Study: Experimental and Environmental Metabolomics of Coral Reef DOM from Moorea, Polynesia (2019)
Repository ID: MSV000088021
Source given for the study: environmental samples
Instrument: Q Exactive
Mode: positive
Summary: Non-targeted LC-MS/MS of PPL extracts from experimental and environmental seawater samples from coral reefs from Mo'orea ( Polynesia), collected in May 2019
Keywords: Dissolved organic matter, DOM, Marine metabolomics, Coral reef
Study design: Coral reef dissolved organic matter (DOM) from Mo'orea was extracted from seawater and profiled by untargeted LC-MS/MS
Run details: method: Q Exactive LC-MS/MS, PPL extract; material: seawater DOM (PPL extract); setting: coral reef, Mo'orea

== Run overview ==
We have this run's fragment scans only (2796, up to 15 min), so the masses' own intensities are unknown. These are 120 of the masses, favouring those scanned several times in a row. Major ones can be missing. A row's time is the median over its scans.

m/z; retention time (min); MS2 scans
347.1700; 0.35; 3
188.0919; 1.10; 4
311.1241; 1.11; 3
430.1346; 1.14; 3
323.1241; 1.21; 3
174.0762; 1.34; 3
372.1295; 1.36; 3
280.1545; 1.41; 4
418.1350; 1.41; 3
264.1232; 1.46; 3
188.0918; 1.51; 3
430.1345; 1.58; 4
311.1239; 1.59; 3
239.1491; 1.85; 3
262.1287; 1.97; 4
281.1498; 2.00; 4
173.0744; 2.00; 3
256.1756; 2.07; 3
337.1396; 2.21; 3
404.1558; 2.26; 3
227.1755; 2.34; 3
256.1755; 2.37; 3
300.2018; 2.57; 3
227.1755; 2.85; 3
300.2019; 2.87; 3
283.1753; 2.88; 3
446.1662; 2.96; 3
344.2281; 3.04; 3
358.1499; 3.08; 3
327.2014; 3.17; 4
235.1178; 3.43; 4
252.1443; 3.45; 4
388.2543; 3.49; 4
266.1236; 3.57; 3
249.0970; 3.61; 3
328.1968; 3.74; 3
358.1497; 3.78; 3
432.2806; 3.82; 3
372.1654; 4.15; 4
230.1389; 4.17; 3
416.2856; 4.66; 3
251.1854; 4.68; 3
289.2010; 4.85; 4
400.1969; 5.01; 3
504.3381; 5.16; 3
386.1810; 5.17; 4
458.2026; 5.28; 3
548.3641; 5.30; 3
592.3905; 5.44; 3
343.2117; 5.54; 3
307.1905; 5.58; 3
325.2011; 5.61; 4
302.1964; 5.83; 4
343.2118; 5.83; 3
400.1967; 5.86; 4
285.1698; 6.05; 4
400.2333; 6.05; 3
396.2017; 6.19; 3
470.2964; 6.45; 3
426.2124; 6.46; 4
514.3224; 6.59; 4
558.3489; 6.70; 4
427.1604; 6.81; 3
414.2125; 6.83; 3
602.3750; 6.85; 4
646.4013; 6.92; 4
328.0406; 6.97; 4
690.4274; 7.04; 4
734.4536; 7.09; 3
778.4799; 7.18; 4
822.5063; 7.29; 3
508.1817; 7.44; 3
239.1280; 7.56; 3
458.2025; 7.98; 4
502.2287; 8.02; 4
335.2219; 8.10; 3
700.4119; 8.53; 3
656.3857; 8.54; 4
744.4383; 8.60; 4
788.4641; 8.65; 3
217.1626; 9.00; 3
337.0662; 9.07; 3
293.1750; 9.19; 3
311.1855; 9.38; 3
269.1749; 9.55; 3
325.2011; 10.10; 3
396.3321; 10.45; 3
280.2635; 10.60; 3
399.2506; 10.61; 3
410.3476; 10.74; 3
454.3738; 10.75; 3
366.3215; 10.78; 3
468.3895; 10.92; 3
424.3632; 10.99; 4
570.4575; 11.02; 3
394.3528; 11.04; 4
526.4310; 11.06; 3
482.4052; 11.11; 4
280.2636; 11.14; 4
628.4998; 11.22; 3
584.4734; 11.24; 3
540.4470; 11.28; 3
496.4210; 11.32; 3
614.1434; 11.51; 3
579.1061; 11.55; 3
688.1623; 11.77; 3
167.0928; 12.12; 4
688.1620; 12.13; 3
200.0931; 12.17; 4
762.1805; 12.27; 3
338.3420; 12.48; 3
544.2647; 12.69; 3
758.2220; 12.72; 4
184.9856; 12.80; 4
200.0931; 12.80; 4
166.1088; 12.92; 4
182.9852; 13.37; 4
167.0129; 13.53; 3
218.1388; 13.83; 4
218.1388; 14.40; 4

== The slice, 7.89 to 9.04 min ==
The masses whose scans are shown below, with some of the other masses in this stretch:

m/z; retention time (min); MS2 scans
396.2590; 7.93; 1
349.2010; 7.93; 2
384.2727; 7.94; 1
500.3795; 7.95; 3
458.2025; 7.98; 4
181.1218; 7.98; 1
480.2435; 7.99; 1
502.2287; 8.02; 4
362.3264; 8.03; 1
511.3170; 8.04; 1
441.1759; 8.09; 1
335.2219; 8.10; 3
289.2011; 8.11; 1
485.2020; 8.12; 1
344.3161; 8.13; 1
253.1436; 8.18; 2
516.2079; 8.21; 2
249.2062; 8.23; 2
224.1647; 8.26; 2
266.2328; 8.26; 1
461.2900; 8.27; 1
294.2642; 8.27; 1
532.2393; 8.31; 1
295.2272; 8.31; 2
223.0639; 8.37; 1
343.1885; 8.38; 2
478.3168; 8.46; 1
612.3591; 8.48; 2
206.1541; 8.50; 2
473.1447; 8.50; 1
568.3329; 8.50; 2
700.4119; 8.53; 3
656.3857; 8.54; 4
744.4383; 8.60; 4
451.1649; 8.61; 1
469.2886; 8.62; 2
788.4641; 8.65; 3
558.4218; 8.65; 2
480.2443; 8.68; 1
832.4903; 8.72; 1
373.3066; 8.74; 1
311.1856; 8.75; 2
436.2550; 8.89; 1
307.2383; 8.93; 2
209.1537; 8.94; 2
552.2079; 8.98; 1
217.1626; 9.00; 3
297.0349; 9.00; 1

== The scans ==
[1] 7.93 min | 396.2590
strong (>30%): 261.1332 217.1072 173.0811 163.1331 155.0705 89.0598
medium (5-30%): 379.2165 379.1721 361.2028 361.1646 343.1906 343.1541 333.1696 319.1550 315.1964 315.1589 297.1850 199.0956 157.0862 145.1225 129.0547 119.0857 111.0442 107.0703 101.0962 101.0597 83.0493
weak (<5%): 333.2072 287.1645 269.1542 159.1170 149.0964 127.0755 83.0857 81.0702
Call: Likely formula C18H34O8 ([M+NH4]+, ion C18H38NO8+).
Assigned peaks:
  81.0702: C6H9+
  83.0493: C5H7O+
  83.0857: C6H11+
  89.0598: C4H9O2+
  101.0597: C5H9O2+
  101.0962: C6H13O+
  107.0703: C4H11O3+
  111.0442: C6H7O2+
  119.0857: C9H11+
  127.0755: C7H11O2+
  129.0547: C6H9O3+
  145.1225: C8H17O2+
  149.0964: C10H13O+
  155.0705: C8H11O3+
  157.0862: C8H13O3+
  159.1170: C12H15+
  163.1331: C8H19O3+
  173.0811: C8H13O4+
  217.1072: C10H17O5+
Chance of each structure for C18H34O8 [M+NH4]+:
  CCCCOCCOCCOC(=O)CCCCC(=O)OCCOCCO (in silico) 19%
  other 81%

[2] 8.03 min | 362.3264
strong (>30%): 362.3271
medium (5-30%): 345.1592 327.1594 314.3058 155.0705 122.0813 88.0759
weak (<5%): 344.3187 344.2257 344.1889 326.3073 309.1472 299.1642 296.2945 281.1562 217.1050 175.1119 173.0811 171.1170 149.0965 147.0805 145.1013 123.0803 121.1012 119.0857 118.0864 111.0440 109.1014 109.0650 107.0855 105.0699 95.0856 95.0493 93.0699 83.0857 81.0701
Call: Ion formula probably C20H44NO4+.
Assigned peaks:
  81.0701: C6H9+
  83.0857: C6H11+
  88.0759: C4H10NO+
  93.0699: C7H9+
  95.0493: C6H7O+
  95.0856: C7H11+
  105.0699: C8H9+
  107.0855: C8H11+
  109.0650: C7H9O+
  109.1014: C8H13+
  111.0440: C6H7O2+
  118.0864: C5H12NO2+
  119.0857: C9H11+
  121.1012: C9H13+
  122.0813: C4H12NO3+
  123.0803: C8H11O+
  145.1013: C11H13+
  149.0965: C10H13O+
  296.2945: C19H38NO+
  314.3058: C19H40NO2+ loss of CH4O2
  362.3271: C20H44NO4+ (precursor)

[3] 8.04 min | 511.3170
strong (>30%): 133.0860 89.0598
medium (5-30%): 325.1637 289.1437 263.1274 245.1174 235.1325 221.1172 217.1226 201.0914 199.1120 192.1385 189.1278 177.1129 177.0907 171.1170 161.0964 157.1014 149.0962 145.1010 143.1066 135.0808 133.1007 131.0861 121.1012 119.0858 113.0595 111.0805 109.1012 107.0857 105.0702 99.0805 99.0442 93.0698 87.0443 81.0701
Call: Low-mass fragments fit 171.1170 C13H15+, 157.1014 C12H13+, 149.0962 C10H13O+, 145.1010 C11H13+, 143.1066 C8H15O2+, 135.0808 C9H11O+, 133.0860 C6H13O3+, 131.0861 C10H11+, 121.1012 C9H13+, 119.0858 C9H11+, 113.0595 C6H9O2+, 111.0805 C7H11O+, 109.1012 C8H13+, 107.0857 C8H11+, 105.0702 C8H9+, 99.0805 C6H11O+, 99.0442 C5H7O2+, 93.0698 C7H9+, 89.0598 C4H9O2+, 87.0443 C4H7O2+, 81.0701 C6H9+. Commonly read as 133.0860 (polyethylene glycol unit), 89.0598 (polyethylene glycol unit), though other structures fit. No formula scored well. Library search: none.

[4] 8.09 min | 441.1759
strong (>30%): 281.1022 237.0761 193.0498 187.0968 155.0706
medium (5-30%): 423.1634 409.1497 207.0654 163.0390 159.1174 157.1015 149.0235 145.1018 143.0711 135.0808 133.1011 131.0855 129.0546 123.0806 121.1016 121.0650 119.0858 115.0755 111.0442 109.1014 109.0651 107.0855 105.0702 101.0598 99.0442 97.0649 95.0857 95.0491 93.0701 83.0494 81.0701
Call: Likely formula C21H28O10 ([M+H]+, ion C21H29O10+).
Assigned peaks:
  81.0701: C6H9+
  83.0494: C5H7O+
  93.0701: C7H9+
  95.0491: C6H7O+
  95.0857: C7H11+
  97.0649: C6H9O+
  99.0442: C5H7O2+
  101.0598: C5H9O2+
  105.0702: C8H9+
  107.0855: C8H11+
  109.0651: C7H9O+
  109.1014: C8H13+
  111.0442: C6H7O2+
  115.0755: C6H11O2+
  119.0858: C9H11+
  121.0650: C8H9O+
  121.1016: C9H13+
  123.0806: C8H11O+
  129.0546: C6H9O3+
  131.0855: C10H11+
  133.1011: C10H13+
  135.0808: C9H11O+
  143.0711: C7H11O3+
  145.1018: C11H13+
  149.0235: C8H5O3+
  155.0706: C8H11O3+
  157.1015: C12H13+
  159.1174: C12H15+
  163.0390: C9H7O3+
  187.0968: C9H15O4+
  193.0498: C10H9O4+
  207.0654: C11H11O4+
  237.0761: C12H13O5+
  281.1022: C14H17O6+
  409.1497: C20H25O9+ loss of CH4O

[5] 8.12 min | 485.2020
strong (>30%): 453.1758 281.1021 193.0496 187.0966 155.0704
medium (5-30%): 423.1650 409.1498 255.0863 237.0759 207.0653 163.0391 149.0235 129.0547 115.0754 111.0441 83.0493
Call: Likely formula C23H32O11 ([M+H]+, ion C23H33O11+).
Assigned peaks:
  83.0493: C5H7O+
  111.0441: C6H7O2+
  115.0754: C6H11O2+
  129.0547: C6H9O3+
  149.0235: C8H5O3+
  155.0704: C8H11O3+
  163.0391: C9H7O3+
  187.0966: C9H15O4+
  193.0496: C10H9O4+
  207.0653: C11H11O4+
  237.0759: C12H13O5+
  255.0863: C12H15O6+
  281.1021: C14H17O6+
  409.1498: C20H25O9+ loss of C3H8O2
  423.1650: C21H27O9+ loss of C2H6O2
  453.1758: C22H29O10+ loss of CH4O

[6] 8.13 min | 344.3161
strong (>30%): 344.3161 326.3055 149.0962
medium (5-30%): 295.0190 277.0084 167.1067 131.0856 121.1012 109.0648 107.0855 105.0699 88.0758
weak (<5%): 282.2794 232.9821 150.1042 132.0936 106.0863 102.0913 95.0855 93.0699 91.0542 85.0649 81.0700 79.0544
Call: Likely formula C20H41NO3 ([M+H]+, ion C20H42NO3+).
Assigned peaks:
  79.0544: C6H7+
  81.0700: C6H9+
  85.0649: C5H9O+
  88.0758: C4H10NO+
  91.0542: C7H7+
  93.0699: C7H9+
  95.0855: C7H11+
  102.0913: C5H12NO+
  105.0699: C8H9+
  106.0863: C4H12NO2+
  107.0855: C8H11+
  109.0648: C7H9O+
  121.1012: C9H13+
  131.0856: C10H11+
  149.0962: C10H13O+
  167.1067: C10H15O2+
  282.2794: C18H36NO+ loss of C2H6O2
  326.3055: C20H40NO2+ loss of H2O
  344.3161: C20H42NO3+ (precursor)

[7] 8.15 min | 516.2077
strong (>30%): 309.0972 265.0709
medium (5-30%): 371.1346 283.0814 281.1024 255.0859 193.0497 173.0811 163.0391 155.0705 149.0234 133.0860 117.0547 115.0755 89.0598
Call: Likely formula C23H30O12 ([M+NH4]+, ion C23H34NO12+).
Assigned peaks:
  89.0598: C4H9O2+
  115.0755: C6H11O2+
  117.0547: C5H9O3+
  133.0860: C6H13O3+
  149.0234: C8H5O3+
  155.0705: C8H11O3+
  163.0391: C9H7O3+
  173.0811: C8H13O4+
  193.0497: C10H9O4+
  255.0859: C12H15O6+
  265.0709: C13H13O6+
  281.1024: C14H17O6+
  283.0814: C13H15O7+
  309.0972: C15H17O7+
  371.1346: C17H23O9+

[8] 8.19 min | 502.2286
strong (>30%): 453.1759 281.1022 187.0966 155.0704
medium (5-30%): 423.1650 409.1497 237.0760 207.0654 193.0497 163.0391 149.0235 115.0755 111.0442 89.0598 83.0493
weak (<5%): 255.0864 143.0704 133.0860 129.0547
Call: Likely formula C23H32O11 ([M+NH4]+, ion C23H36NO11+). Likely class: Carboxylic acids and derivatives.
Assigned peaks:
  83.0493: C5H7O+
  89.0598: C4H9O2+
  111.0442: C6H7O2+
  115.0755: C6H11O2+
  129.0547: C6H9O3+
  133.0860: C6H13O3+
  143.0704: C7H11O3+
  149.0235: C8H5O3+
  155.0704: C8H11O3+
  163.0391: C9H7O3+
  187.0966: C9H15O4+
  193.0497: C10H9O4+
  207.0654: C11H11O4+
  237.0760: C12H13O5+
  255.0864: C12H15O6+
  281.1022: C14H17O6+
  409.1497: C20H25O9+
  423.1650: C21H27O9+
  453.1759: C22H29O10+

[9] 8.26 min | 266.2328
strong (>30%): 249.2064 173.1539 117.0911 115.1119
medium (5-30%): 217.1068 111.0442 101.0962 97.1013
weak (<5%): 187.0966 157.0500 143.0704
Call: [M+NH4]+ of C13H28O4; best candidate, uncertain: Tri(propylene glycol) butyl ether, CCCCOCC(C)OCC(C)OCC(C)O. Likely class: Organooxygen compounds.
Assigned peaks:
  97.1013: C7H13+
  101.0962: C6H13O+
  115.1119: C7H15O+
  117.0911: C6H13O2+
  173.1539: C10H21O2+
  249.2064: C13H29O4+ loss of NH3
Chance of each structure for C13H28O4 [M+NH4]+:
  Tri(propylene glycol) butyl ether, CCCCOCC(C)OCC(C)OCC(C)O 69%
  3-[3-(3-butoxypropoxy)propoxy]propan-1-ol, CCCCOCCCOCCCOCCCO 8%
  other 23%

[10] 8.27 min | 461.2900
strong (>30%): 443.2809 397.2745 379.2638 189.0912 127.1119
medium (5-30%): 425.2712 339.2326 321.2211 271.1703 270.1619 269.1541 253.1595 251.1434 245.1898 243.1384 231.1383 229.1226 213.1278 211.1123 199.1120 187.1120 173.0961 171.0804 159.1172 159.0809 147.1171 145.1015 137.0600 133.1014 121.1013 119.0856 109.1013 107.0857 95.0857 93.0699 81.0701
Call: Ion formula C27H41O6+; adduct and structure open.
Assigned peaks:
  81.0701: C6H9+
  93.0699: C7H9+
  95.0857: C7H11+
  107.0857: C8H11+
  109.1013: C8H13+
  119.0856: C9H11+
  121.1013: C9H13+
  127.1119: C8H15O+
  133.1014: C10H13+
  137.0600: C8H9O2+
  145.1015: C11H13+
  147.1171: C11H15+
  159.0809: C11H11O+
  159.1172: C12H15+
  171.0804: C12H11O+
  173.0961: C12H13O+
  187.1120: C13H15O+
  189.0912: C12H13O2+
  199.1120: C14H15O+
  211.1123: C15H15O+
  213.1278: C15H17O+
  229.1226: C15H17O2+
  231.1383: C15H19O2+
  243.1384: C16H19O2+
  245.1898: C17H25O+
  251.1434: C18H19O+
  253.1595: C18H21O+
  269.1541: C18H21O2+
  270.1619: C18H22O2+•
  271.1703: C18H23O2+
  339.2326: C23H31O2+
  379.2638: C26H35O2+
  397.2745: C26H37O3+ loss of CH2O2 + H2O
  443.2809: C27H39O5+ loss of H2O

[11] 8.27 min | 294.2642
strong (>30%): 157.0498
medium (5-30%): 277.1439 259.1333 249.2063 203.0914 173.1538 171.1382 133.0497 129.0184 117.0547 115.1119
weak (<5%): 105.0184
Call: Ion formula C15H36NO4+; adduct and structure open. This scan alone may not settle the call.

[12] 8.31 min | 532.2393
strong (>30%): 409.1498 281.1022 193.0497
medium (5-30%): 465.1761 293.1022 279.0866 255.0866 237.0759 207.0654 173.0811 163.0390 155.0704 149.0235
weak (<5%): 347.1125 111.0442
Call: Ion formula probably C24H38NO12+.
Assigned peaks:
  111.0442: C6H7O2+
  149.0235: C8H5O3+
  155.0704: C8H11O3+
  163.0390: C9H7O3+
  173.0811: C8H13O4+
  193.0497: C10H9O4+
  207.0654: C11H11O4+
  237.0759: C12H13O5+
  255.0866: C12H15O6+
  279.0866: C14H15O6+
  281.1022: C14H17O6+
  293.1022: C15H17O6+
  465.1761: C23H29O10+

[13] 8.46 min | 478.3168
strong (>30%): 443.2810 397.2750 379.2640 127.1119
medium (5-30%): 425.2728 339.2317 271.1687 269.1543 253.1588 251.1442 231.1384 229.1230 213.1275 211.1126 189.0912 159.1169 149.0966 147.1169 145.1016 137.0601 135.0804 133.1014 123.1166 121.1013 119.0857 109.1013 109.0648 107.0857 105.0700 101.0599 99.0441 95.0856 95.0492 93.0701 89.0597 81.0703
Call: Ion formula probably C27H44NO6+.
Assigned peaks:
  81.0703: C6H9+
  93.0701: C7H9+
  95.0492: C6H7O+
  95.0856: C7H11+
  99.0441: C5H7O2+
  101.0599: C5H9O2+
  105.0700: C8H9+
  107.0857: C8H11+
  109.0648: C7H9O+
  109.1013: C8H13+
  119.0857: C9H11+
  121.1013: C9H13+
  123.1166: C9H15+
  127.1119: C8H15O+
  133.1014: C10H13+
  135.0804: C9H11O+
  137.0601: C8H9O2+
  145.1016: C11H13+
  147.1169: C11H15+
  149.0966: C10H13O+
  159.1169: C12H15+
  189.0912: C12H13O2+
  211.1126: C15H15O+
  213.1275: C15H17O+
  229.1230: C15H17O2+
  231.1384: C15H19O2+
  251.1442: C18H19O+
  253.1588: C18H21O+
  271.1687: C18H23O2+
  379.2640: C26H35O2+
  397.2750: C26H37O3+
  443.2810: C27H39O5+ loss of H2O + NH3

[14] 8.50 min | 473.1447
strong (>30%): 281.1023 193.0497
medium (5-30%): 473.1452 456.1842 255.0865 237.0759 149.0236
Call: Ion formula probably C24H25O10+.
Assigned peaks:
  149.0236: C8H5O3+
  193.0497: C10H9O4+
  237.0759: C12H13O5+
  255.0865: C12H15O6+
  281.1023: C14H17O6+
  473.1452: C24H25O10+ (precursor)

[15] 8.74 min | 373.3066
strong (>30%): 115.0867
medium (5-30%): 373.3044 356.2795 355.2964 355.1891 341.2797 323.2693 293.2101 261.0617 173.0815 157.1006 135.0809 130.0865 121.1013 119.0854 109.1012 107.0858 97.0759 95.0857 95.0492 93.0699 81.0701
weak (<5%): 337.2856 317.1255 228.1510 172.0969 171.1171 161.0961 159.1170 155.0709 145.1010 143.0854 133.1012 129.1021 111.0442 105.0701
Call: Likely formula C20H40N2O4 ([M+H]+, ion C20H41N2O4+). Likely class: Carboxylic acids and derivatives.
Assigned peaks:
  81.0701: C6H9+
  93.0699: C7H9+
  95.0492: C6H7O+
  95.0857: C7H11+
  97.0759: C5H9N2+
  105.0701: C8H9+
  107.0858: C8H11+
  109.1012: C8H13+
  111.0442: C6H7O2+
  115.0867: C5H11N2O+
  119.0854: C9H11+
  121.1013: C9H13+
  129.1021: C6H13N2O+
  130.0865: C6H12NO2+
  133.1012: C10H13+
  135.0809: C9H11O+
  143.0854: C11H11+
  145.1010: C11H13+
  155.0709: C8H11O3+
  157.1006: C12H13+
  159.1170: C12H15+
  161.0961: C11H13O+
  171.1171: C13H15+
  172.0969: C8H14NO3+
  173.0815: C8H13O4+
  323.2693: C19H35N2O2+
  337.2856: C20H37N2O2+ loss of 2 H2O
  341.2797: C19H37N2O3+ loss of CH4O
  355.2964: C20H39N2O3+ loss of H2O
  356.2795: C20H38NO4+ loss of NH3
  373.3044: C20H41N2O4+ (precursor)
Chance of each structure for C20H40N2O4 [M+H]+:
  CCCCCCCCCCCCC(O)CC(=O)NC(CCCN)C(=O)O (in silico) 6%
  other 94%

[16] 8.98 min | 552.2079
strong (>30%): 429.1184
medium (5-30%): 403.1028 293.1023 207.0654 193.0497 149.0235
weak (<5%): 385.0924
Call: Likely formula C26H30O12 ([M+NH4]+, ion C26H34NO12+). Much of the strong signal is not assigned to this ion.

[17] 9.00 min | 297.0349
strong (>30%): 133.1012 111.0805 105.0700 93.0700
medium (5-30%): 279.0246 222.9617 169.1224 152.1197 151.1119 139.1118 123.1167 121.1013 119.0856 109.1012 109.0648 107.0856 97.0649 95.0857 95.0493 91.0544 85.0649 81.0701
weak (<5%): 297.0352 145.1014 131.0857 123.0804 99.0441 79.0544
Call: Low-mass fragments fit 95.0857 C7H11+, 95.0493 C6H7O+, 93.0700 C7H9+, 91.0544 C7H7+, 85.0649 C5H9O+, 81.0701 C6H9+. Candidate ion formulas, none certain: C14H14ClO3S+, score 0.44. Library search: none.

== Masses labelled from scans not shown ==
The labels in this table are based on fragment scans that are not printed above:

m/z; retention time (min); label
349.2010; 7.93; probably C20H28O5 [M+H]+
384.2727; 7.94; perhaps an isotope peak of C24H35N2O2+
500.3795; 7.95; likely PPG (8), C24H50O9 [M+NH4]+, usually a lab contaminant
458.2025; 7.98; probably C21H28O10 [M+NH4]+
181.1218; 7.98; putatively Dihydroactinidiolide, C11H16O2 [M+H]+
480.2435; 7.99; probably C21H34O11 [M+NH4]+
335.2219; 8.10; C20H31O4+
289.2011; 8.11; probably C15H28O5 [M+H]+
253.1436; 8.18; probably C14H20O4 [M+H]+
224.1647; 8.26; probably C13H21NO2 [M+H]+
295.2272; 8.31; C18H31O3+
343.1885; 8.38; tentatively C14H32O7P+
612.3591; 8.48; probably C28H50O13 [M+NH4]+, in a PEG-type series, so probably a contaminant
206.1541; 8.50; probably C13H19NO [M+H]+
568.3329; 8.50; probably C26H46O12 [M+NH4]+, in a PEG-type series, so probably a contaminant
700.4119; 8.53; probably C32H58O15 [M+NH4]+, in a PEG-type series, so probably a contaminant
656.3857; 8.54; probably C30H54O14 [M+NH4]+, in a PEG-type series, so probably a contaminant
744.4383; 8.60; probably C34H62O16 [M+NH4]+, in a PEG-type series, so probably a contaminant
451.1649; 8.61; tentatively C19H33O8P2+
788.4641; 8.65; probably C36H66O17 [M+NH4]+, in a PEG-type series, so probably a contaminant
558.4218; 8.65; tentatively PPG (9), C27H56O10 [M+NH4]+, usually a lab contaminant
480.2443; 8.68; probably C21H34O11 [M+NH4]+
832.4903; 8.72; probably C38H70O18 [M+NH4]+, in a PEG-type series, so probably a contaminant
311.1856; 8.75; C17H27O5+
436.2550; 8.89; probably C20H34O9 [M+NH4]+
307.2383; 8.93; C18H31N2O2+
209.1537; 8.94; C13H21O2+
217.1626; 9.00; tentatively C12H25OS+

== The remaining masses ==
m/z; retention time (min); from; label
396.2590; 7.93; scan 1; probably C18H34O8 [M+NH4]+
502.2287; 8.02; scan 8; probably C23H32O11 [M+NH4]+
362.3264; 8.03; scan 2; tentatively C20H44NO4+
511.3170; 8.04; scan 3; unknown
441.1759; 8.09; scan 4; probably C21H28O10 [M+H]+
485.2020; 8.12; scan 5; probably C23H32O11 [M+H]+
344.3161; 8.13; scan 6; probably C20H41NO3 [M+H]+
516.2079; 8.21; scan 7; probably C23H30O12 [M+NH4]+
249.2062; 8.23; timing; probably [M+H]+ of the molecule that gives 266.2328 (tentatively Tri(propylene glycol) butyl ether), usually a lab contaminant
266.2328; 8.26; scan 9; tentatively Tri(propylene glycol) butyl ether, C13H28O4 [M+NH4]+, usually a lab contaminant
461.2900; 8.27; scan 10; C27H41O6+
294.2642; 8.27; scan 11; probably C15H36NO4+
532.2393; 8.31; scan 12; tentatively C24H38NO12+
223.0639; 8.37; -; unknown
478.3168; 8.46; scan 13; tentatively C27H44NO6+
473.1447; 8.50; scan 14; tentatively C24H25O10+
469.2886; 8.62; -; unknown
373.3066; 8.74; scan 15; probably C20H40N2O4 [M+H]+
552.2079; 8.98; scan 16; probably C26H30O12 [M+NH4]+ (the spectrum may be mixed)
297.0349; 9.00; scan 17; unknown

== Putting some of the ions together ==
- At 8.26 min, 2 masses probably come from one molecule, tentatively Tri(propylene glycol) butyl ether (C13H28O4), usually a lab contaminant: 266.2328 [M+NH4]+ and 249.2062 [M+H]+.